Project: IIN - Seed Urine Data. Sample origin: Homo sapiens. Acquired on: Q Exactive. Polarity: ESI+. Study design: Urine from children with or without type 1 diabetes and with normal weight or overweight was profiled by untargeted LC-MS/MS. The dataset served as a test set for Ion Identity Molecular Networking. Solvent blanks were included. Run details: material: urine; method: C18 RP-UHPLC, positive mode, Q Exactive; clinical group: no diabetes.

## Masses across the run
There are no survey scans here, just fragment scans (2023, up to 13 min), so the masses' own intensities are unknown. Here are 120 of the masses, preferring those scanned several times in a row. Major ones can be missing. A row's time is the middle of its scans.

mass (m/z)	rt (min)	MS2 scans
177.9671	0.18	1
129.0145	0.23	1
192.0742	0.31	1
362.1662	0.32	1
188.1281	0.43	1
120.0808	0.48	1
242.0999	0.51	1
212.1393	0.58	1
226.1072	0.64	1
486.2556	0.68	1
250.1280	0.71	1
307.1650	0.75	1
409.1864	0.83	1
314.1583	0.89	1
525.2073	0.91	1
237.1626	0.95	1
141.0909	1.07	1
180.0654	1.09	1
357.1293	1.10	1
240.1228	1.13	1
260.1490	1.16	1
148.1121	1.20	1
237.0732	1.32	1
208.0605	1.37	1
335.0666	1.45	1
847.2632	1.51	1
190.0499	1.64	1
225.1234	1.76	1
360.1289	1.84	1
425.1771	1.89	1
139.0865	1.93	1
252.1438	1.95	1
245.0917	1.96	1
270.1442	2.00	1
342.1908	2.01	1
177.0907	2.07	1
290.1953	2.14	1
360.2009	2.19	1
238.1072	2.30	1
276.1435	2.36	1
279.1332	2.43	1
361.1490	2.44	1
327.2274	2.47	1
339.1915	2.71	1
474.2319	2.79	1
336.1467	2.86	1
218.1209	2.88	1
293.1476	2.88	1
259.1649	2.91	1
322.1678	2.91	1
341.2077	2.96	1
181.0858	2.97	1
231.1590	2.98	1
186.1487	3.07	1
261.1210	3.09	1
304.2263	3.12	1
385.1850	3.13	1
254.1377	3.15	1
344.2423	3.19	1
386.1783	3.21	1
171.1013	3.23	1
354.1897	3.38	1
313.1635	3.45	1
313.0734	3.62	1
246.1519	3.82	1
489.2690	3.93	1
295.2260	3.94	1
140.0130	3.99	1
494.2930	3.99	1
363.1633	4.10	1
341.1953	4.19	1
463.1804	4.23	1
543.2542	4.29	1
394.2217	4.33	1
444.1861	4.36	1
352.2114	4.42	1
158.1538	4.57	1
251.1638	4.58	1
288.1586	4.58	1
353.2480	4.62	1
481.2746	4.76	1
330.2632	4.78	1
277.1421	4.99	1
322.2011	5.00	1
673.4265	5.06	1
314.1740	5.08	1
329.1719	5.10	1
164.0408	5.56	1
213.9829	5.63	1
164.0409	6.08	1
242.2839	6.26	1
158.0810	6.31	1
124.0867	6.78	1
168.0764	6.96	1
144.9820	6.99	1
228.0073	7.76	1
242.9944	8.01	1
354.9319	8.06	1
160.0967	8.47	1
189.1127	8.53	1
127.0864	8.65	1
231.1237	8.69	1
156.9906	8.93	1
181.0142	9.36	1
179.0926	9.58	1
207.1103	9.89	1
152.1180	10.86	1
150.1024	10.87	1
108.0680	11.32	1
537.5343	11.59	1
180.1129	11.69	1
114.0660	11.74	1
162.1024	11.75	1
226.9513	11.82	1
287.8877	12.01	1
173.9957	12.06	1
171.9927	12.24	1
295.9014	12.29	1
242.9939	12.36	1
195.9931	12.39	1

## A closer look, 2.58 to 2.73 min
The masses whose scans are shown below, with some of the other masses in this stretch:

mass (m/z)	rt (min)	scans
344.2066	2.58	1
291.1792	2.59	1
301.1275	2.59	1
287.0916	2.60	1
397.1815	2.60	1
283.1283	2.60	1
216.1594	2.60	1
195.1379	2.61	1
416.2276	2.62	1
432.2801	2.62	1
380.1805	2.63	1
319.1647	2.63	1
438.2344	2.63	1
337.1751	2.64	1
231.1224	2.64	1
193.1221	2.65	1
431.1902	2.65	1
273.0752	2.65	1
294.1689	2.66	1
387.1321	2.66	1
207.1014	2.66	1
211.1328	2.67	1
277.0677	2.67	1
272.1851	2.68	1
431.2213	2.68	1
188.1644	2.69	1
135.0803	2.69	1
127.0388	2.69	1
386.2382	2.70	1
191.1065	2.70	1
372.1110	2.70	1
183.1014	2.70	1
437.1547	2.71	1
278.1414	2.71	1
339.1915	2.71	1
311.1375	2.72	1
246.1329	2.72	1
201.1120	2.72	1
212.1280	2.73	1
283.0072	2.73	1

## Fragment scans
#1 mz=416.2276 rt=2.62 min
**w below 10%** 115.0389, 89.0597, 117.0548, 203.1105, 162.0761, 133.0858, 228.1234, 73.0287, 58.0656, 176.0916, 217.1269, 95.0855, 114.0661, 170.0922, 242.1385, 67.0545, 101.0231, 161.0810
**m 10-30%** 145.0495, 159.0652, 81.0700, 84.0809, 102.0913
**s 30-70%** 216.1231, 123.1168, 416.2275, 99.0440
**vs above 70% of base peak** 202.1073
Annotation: Likely formula C20H33NO8 ([M+H]+, ion C20H34NO8+).
Peak formulas, by exact mass: 416.2275 = C20H34NO8+ precursor | 216.1231 = C10H18NO4+ | 202.1073 = C9H16NO4+ | 162.0761 = C6H12NO4+ | 159.0652 = C7H11O4+ | 145.0495 = C6H9O4+ | 123.1168 = C9H15+ | 117.0548 = C5H9O3+ | 115.0389 = C5H7O3+ | 102.0913 = C5H12NO+ | 99.0440 = C5H7O2+ | 89.0597 = C4H9O2+ | 84.0809 = C5H10N+ | 81.0700 = C6H9+

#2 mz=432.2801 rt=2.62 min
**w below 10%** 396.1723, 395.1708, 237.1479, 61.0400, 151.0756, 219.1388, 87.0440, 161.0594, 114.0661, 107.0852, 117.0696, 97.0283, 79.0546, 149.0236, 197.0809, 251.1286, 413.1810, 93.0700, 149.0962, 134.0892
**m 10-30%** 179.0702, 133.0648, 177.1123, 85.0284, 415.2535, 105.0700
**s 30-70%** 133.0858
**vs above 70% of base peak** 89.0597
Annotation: Likely Nonaethylene glycol, OCCOCCOCCOCCOCCOCCOCCOCCOCCO (C18H38O10, [M+NH4]+).
Candidates for C18H38O10 [M+NH4]+, with the chance of each: Nonaethylene glycol, OCCOCCOCCOCCOCCOCCOCCOCCOCCO: 74% | not listed: 26%
Peak formulas, by exact mass: 415.2535 = C18H39O10+ | 237.1479 = C14H21O3+ | 219.1388 = C14H19O2+ | 179.0702 = C10H11O3+ | 177.1123 = C8H17O4+ | 161.0594 = C10H9O2+ | 151.0756 = C9H11O2+ | 133.0858 = C6H13O3+ | 133.0648 = C9H9O+ | 117.0696 = C9H9+ | 107.0852 = C8H11+ | 105.0700 = C8H9+ | 89.0597 = C4H9O2+ | 87.0440 = C4H7O2+ | 85.0284 = C4H5O2+

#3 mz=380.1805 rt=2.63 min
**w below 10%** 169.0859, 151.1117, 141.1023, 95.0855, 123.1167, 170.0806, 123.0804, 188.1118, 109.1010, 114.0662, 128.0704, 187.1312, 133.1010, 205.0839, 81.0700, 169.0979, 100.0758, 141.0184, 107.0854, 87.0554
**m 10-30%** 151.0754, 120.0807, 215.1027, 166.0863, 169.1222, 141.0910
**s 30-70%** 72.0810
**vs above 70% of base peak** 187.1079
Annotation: Tentatively Asp-Val-Phe, CC(C)C(NC(=O)C(N)CC(=O)O)C(=O)NC(Cc1ccccc1)C(=O)O or a related isomer (C18H25N3O6, [M+H]+).
Candidates for C18H25N3O6 [M+H]+, with the chance of each: Asp-Val-Phe, CC(C)C(NC(=O)C(N)CC(=O)O)C(=O)NC(Cc1ccccc1)C(=O)O: 29% | not listed: 71%
Peak formulas, by exact mass: 215.1027 = C9H15N2O4+ | 187.1079 = C8H15N2O3+ | 170.0806 = C8H12NO3+ | 169.1222 = C10H17O2+ | 169.0859 = C9H13O3+ | 166.0863 = C9H12NO2+ | 151.1117 = C10H15O+ | 151.0754 = C9H11O2+ | 141.1023 = C7H13N2O+ | 141.0910 = C8H13O2+ | 123.1167 = C9H15+ | 123.0804 = C8H11O+ | 120.0807 = C8H10N+ | 109.1010 = C8H13+ | 95.0855 = C7H11+ | 72.0810 = C4H10N+

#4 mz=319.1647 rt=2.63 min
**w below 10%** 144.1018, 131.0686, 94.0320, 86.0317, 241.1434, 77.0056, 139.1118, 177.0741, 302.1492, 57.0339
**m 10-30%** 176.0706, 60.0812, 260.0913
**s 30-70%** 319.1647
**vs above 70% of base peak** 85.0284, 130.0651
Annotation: Likely C[N+](C)(C)CC(CC(=O)[O-])OC(=O)Cc1c[nH]c2ccccc12 (C17H22N2O4, [M+H]+).
Candidates for C17H22N2O4 [M+H]+, with the chance of each: C[N+](C)(C)CC(CC(=O)[O-])OC(=O)Cc1c[nH]c2ccccc12: 72% | not listed: 28%
Peak formulas, by exact mass: 319.1647 = C17H23N2O4+ precursor | 260.0913 = C14H14NO4+ | 176.0706 = C10H10NO2+ | 144.1018 = C7H14NO2+ | 130.0651 = C9H8N+ indolylmethyl (quinolinium) | 85.0284 = C4H5O2+ acylcarnitine marker | 60.0812 = C3H10N+ protonated trimethylamine

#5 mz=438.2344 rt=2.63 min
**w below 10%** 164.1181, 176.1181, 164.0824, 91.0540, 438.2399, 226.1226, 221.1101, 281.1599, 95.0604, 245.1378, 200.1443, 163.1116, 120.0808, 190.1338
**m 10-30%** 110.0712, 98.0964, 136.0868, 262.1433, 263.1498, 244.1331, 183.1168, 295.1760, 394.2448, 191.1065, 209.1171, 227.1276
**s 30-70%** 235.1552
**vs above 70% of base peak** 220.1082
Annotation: Precursor loses CO2 to 394.2448, C8H13NO5 to 235.1552. Small ions: 164.1181 C9H14N3+, 136.0868 C7H10N3+, 110.0712 C5H8N3+, 98.0964 C6H12N+, 91.0540 C7H7+. Ranked ion formulas (unconfirmed): C20H32N5O6+, score 0.22. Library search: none.

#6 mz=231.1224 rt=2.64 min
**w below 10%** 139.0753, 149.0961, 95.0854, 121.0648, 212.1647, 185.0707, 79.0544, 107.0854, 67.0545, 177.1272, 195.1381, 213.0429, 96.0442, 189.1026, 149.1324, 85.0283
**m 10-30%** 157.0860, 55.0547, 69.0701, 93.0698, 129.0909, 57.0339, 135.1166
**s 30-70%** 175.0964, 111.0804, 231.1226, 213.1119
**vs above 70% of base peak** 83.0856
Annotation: Likely formula C11H18O5 ([M+H]+, ion C11H19O5+).
Candidates for C11H18O5 [M+H]+, with the chance of each: 8-(oxiran-2-ylmethoxy)-8-oxooctanoic acid, O=C(O)CCCCCCC(=O)OCC1CO1: 28% | not listed: 72%
Peak formulas, by exact mass: 231.1226 = C11H19O5+ precursor | 213.1119 = C11H17O4+ | 175.0964 = C8H15O4+ | 157.0860 = C8H13O3+ | 149.0961 = C10H13O+ | 139.0753 = C8H11O2+ | 135.1166 = C10H15+ | 129.0909 = C7H13O2+ | 121.0648 = C8H9O+ | 111.0804 = C7H11O+ | 107.0854 = C8H11+ | 95.0854 = C7H11+ | 93.0698 = C7H9+ | 83.0856 = C6H11+ | 79.0544 = C6H7+ | 69.0701 = C5H9+ | 67.0545 = C5H7+ | 57.0339 = C3H5O+ | 55.0547 = C4H7+

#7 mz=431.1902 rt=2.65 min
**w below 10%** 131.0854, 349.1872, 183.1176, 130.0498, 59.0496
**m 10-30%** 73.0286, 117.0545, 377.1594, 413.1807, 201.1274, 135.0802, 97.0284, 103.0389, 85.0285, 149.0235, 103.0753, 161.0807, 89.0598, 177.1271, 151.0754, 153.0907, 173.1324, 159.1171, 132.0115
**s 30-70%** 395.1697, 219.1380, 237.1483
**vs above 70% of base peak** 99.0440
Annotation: Likely formula C20H30O10 ([M+H]+, ion C20H31O10+). This scan alone may not settle the call.
Peak formulas, by exact mass: 413.1807 = C20H29O9+ | 395.1697 = C20H27O8+ | 377.1594 = C20H25O7+ | 349.1872 = C16H29O8+ | 237.1483 = C14H21O3+ | 219.1380 = C14H19O2+ | 201.1274 = C14H17O+ | 183.1176 = C14H15+ | 177.1271 = C12H17O+ | 173.1324 = C13H17+ | 161.0807 = C7H13O4+ | 159.1171 = C12H15+ | 153.0907 = C9H13O2+ | 151.0754 = C9H11O2+ | 149.0235 = C8H5O3+ | 135.0802 = C9H11O+ | 131.0854 = C10H11+ | 117.0545 = C5H9O3+ | 103.0753 = C5H11O2+ | 103.0389 = C4H7O3+ | 99.0440 = C5H7O2+ | 97.0284 = C5H5O2+ | 89.0598 = C4H9O2+ | 85.0285 = C4H5O2+ | 73.0286 = C3H5O2+ | 59.0496 = C3H7O+

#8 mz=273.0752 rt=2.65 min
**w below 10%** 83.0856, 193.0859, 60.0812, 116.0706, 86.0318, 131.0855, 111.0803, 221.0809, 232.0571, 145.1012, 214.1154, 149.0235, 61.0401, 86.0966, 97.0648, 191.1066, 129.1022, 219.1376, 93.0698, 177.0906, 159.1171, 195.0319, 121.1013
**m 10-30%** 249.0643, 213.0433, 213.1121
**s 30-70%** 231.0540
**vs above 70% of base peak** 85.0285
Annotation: Small ions: 131.0855 C10H11+, 116.0706 C5H10NO2+, 85.0285 C4H5O2+, 83.0856 C6H11+, 60.0812 C3H10N+. Formula: undetermined. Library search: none.

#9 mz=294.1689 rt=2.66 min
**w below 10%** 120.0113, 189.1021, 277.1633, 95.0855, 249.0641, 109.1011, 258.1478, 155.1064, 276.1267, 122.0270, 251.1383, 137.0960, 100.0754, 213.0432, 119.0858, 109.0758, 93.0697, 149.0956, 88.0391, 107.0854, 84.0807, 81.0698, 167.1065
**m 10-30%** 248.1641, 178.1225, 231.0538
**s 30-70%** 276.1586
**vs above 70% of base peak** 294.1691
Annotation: The ion is C16H24NO4+.
Peak formulas, by exact mass: 294.1691 = C16H24NO4+ precursor | 276.1586 = C16H22NO3+ | 258.1478 = C16H20NO2+ | 248.1641 = C15H22NO2+ | 178.1225 = C11H16NO+ | 155.1064 = C9H15O2+ | 137.0960 = C9H13O+ | 109.1011 = C8H13+ | 100.0754 = C5H10NO+ | 95.0855 = C7H11+

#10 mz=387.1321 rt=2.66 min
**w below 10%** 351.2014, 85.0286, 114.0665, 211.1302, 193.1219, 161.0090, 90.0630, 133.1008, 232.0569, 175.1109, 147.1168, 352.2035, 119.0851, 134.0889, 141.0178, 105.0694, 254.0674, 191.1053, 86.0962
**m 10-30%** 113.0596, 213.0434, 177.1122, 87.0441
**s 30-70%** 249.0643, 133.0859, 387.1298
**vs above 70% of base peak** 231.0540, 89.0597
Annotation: Small ions: 133.1008 C10H13+, 133.0859 C6H13O3+, 113.0596 C6H9O2+, 89.0597 C4H9O2+, 87.0441 C4H7O2+, 85.0286 C4H5O2+. Formula: undetermined. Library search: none.

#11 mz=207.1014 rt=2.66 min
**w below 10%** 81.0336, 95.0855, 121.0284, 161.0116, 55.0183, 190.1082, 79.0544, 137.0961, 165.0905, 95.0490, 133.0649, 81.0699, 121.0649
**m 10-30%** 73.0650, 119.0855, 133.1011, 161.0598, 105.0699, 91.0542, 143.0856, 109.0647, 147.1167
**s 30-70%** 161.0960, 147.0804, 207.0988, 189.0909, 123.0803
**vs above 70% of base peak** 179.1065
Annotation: The ion is C12H15O3+.
Peak formulas, by exact mass: 189.0909 = C12H13O2+ | 179.1065 = C11H15O2+ | 165.0905 = C10H13O2+ | 161.0960 = C11H13O+ | 161.0598 = C10H9O2+ | 147.0804 = C10H11O+ | 143.0856 = C11H11+ | 137.0961 = C9H13O+ | 133.1011 = C10H13+ | 133.0649 = C9H9O+ | 123.0803 = C8H11O+ | 121.0649 = C8H9O+ | 121.0284 = C7H5O2+ | 119.0855 = C9H11+ | 109.0647 = C7H9O+ | 105.0699 = C8H9+ | 95.0855 = C7H11+ | 95.0490 = C6H7O+ | 91.0542 = C7H7+ | 81.0699 = C6H9+ | 81.0336 = C5H5O+ | 79.0544 = C6H7+ | 73.0650 = C4H9O+ | 55.0183 = C3H3O+

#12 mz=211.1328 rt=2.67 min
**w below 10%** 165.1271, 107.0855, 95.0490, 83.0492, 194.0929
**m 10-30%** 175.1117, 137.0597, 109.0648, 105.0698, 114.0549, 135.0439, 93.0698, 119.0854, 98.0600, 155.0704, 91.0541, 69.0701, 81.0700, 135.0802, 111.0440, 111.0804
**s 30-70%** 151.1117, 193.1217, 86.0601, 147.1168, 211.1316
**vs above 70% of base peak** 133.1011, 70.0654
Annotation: Precursor loses H2O to 193.1217, 2 H2O to 175.1117, C2H4O2 to 151.1117, CH2O2 + H2O to 147.1168. Small ions: 155.0704 C8H11O3+, 151.1117 C10H15O+, 147.1168 C11H15+, 133.1011 C10H13+, 119.0854 C9H11+, 111.0804 C7H11O+, 111.0440 C6H7O2+, 109.0648 C7H9O+, 107.0855 C8H11+, 105.0698 C8H9+, 93.0698 C7H9+, 91.0541 C7H7+, 83.0492 C5H7O+, 81.0700 C6H9+, 69.0701 C5H9+. Formula: undetermined. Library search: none.

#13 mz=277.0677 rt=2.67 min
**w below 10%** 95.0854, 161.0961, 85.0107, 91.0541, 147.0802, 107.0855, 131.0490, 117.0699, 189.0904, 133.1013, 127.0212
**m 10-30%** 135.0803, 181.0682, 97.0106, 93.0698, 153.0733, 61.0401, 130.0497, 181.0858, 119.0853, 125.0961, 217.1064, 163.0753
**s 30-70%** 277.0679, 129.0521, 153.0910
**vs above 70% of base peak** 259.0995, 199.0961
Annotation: Best ion formula, uncertain: C12H14NaO6+. Another ion of the same compound would help confirm this. Much of the strong signal is not assigned to this ion.

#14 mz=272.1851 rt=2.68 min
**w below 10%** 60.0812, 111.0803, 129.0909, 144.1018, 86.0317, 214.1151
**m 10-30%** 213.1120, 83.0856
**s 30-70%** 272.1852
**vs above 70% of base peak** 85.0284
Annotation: CAR 7:1, C14H25NO4, [M+H]+; acylcarnitine by its class-specific fragments.
Peak formulas, by exact mass: 272.1852 = C14H26NO4+ precursor | 213.1120 = C11H17O4+ | 111.0803 = C7H11O+ | 85.0284 = C4H5O2+ | 83.0856 = C6H11+ | 60.0812 = C3H10N+

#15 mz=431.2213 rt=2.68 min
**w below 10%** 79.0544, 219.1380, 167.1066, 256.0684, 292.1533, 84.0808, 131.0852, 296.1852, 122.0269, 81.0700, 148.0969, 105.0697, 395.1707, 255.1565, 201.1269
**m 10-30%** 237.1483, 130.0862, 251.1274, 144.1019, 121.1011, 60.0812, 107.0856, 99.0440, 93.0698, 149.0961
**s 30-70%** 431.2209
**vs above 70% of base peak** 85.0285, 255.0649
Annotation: Best ion formula, uncertain: C20H35N2O6S+.
Peak formulas, by exact mass: 431.2209 = C20H35N2O6S+ precursor | 296.1852 = C16H26NO4+ | 292.1533 = C16H22NO4+ | 255.0649 = C7H15N2O6S+ | 251.1274 = C14H19O4+ | 237.1483 = C14H21O3+ | 219.1380 = C14H19O2+ | 167.1066 = C10H15O2+ | 149.0961 = C10H13O+ | 144.1019 = C7H14NO2+ | 131.0852 = C10H11+ | 130.0862 = C6H12NO2+ | 122.0269 = C3H8NO2S+ | 121.1011 = C9H13+ | 107.0856 = C8H11+ | 99.0440 = C5H7O2+ | 93.0698 = C7H9+ | 85.0285 = C4H5O2+ | 84.0808 = C5H10N+ | 79.0544 = C6H7+ | 60.0812 = C3H10N+

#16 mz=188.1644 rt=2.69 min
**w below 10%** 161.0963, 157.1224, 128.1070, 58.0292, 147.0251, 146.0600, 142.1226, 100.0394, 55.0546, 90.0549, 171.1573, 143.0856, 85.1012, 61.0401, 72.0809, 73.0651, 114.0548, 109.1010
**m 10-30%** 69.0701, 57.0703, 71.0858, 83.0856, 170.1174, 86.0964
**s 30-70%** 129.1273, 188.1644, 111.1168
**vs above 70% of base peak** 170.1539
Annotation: Likely formula C10H21NO2 ([M+H]+, ion C10H22NO2+).
Peak formulas, by exact mass: 188.1644 = C10H22NO2+ precursor | 170.1539 = C10H20NO+ | 157.1224 = C9H17O2+ | 142.1226 = C8H16NO+ | 129.1273 = C8H17O+ | 128.1070 = C7H14NO+ | 111.1168 = C8H15+ | 90.0549 = C3H8NO2+ | 86.0964 = C5H12N+ | 85.1012 = C6H13+ | 83.0856 = C6H11+ | 73.0651 = C4H9O+ | 72.0809 = C4H10N+ | 71.0858 = C5H11+ | 69.0701 = C5H9+ | 58.0292 = C2H4NO+ | 57.0703 = C4H9+ | 55.0546 = C4H7+

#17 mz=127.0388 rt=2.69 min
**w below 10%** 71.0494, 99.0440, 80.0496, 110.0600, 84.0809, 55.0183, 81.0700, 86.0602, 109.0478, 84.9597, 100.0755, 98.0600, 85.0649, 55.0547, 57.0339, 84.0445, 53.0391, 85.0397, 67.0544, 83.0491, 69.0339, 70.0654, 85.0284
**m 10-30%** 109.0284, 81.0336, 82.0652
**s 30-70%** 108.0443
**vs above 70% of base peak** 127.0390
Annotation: Precursor loses H2O to 109.0284, CO to 99.0440, CH2O2 to 81.0336. Small ions: 109.0284 C6H5O2+, 99.0440 C5H7O2+, 85.0397 C3H5N2O+, 81.0336 C5H5O+, 71.0494 C4H7O+, 67.0544 C5H7+, 57.0339 C3H5O+, 55.0547 C4H7+, 55.0183 C3H3O+, 53.0391 C4H5+. Formula: undetermined. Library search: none.

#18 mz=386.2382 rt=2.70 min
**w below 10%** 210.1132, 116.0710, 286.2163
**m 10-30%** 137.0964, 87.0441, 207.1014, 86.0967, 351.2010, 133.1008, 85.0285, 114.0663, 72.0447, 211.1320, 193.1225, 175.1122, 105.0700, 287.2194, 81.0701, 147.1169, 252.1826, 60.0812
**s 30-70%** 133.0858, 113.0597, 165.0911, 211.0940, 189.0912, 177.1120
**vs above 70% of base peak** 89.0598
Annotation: Likely formula C16H32O9 ([M+NH4]+, ion C16H36NO9+).
Peak formulas, by exact mass: 351.2010 = C16H31O8+ | 211.1320 = C12H19O3+ | 210.1132 = C11H16NO3+ | 207.1014 = C12H15O3+ | 193.1225 = C12H17O2+ | 189.0912 = C12H13O2+ | 177.1120 = C8H17O4+ | 175.1122 = C12H15O+ | 165.0911 = C10H13O2+ | 147.1169 = C11H15+ | 137.0964 = C9H13O+ | 133.1008 = C10H13+ | 133.0858 = C6H13O3+ | 113.0597 = C6H9O2+ | 105.0700 = C8H9+ | 89.0598 = C4H9O2+ | 87.0441 = C4H7O2+ | 85.0285 = C4H5O2+ | 81.0701 = C6H9+

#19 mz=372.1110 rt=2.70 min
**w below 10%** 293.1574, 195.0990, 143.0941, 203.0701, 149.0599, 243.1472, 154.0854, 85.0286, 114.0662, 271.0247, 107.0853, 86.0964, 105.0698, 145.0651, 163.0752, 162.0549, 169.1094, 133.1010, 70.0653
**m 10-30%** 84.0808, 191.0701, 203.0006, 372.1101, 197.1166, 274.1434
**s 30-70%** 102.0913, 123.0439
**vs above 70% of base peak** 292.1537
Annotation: Likely formula C16H21NO7S ([M+H]+, ion C16H22NO7S+).
Candidates for C16H21NO7S [M+H]+, with the chance of each: O=C(CCC=Cc1ccc(O)c(OS(=O)(=O)O)c1)N1CCC(O)CC1: 40% | not listed: 60%
Peak formulas, by exact mass: 372.1101 = C16H22NO7S+ precursor | 292.1537 = C16H22NO4+ | 274.1434 = C16H20NO3+ | 203.0701 = C12H11O3+ | 203.0006 = C7H7O5S+ | 197.1166 = C11H17O3+ | 191.0701 = C11H11O3+ | 154.0854 = C8H12NO2+ | 149.0599 = C9H9O2+ | 123.0439 = C7H7O2+ | 102.0913 = C5H12NO+ | 85.0286 = C4H5O2+ | 84.0808 = C5H10N+

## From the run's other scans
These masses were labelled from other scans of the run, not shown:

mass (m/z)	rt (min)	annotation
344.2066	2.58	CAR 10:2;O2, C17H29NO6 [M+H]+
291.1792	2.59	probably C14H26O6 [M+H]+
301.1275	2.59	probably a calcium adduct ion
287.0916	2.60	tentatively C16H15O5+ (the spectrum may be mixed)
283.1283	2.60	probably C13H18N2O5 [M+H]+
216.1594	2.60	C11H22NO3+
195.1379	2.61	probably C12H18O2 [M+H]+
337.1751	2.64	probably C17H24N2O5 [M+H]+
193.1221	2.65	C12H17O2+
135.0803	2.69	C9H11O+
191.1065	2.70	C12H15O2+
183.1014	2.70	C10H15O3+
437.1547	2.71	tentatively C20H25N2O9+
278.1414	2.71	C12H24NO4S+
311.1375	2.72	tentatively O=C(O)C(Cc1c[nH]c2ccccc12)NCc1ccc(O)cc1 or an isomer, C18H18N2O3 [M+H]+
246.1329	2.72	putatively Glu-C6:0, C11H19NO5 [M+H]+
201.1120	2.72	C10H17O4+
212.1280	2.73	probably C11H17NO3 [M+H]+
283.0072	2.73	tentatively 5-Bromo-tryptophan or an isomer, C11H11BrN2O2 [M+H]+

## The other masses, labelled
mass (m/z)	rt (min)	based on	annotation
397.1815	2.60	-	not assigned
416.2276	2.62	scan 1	probably C20H33NO8 [M+H]+
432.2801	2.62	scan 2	likely Nonaethylene glycol, C18H38O10 [M+NH4]+, usually a lab contaminant
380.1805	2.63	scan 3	tentatively Asp-Val-Phe or an isomer, C18H25N3O6 [M+H]+
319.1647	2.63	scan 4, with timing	likely C[N+](C)(C)CC(CC(=O)[O-])OC(=O)Cc1c[nH]c2ccccc12, C17H22N2O4 [M+H]+, though it may just be [M+H-H2O]+ of the molecule that gives 337.1751 (C17H24N2O5)
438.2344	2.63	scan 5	not assigned
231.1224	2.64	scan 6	probably C11H18O5 [M+H]+
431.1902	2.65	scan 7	probably C20H30O10 [M+H]+
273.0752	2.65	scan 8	not assigned
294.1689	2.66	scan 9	C16H24NO4+
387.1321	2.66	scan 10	not assigned
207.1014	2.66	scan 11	C12H15O3+
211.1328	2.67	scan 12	not assigned
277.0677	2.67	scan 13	tentatively C12H14NaO6+ (the spectrum may be mixed)
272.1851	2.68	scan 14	CAR 7:1, C14H25NO4 [M+H]+
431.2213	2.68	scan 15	tentatively C20H35N2O6S+
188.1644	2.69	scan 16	probably C10H21NO2 [M+H]+
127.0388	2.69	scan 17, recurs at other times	not assigned (perhaps background, or a peak's tail)
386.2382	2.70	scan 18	probably C16H32O9 [M+NH4]+
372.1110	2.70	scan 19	probably C16H21NO7S [M+H]+
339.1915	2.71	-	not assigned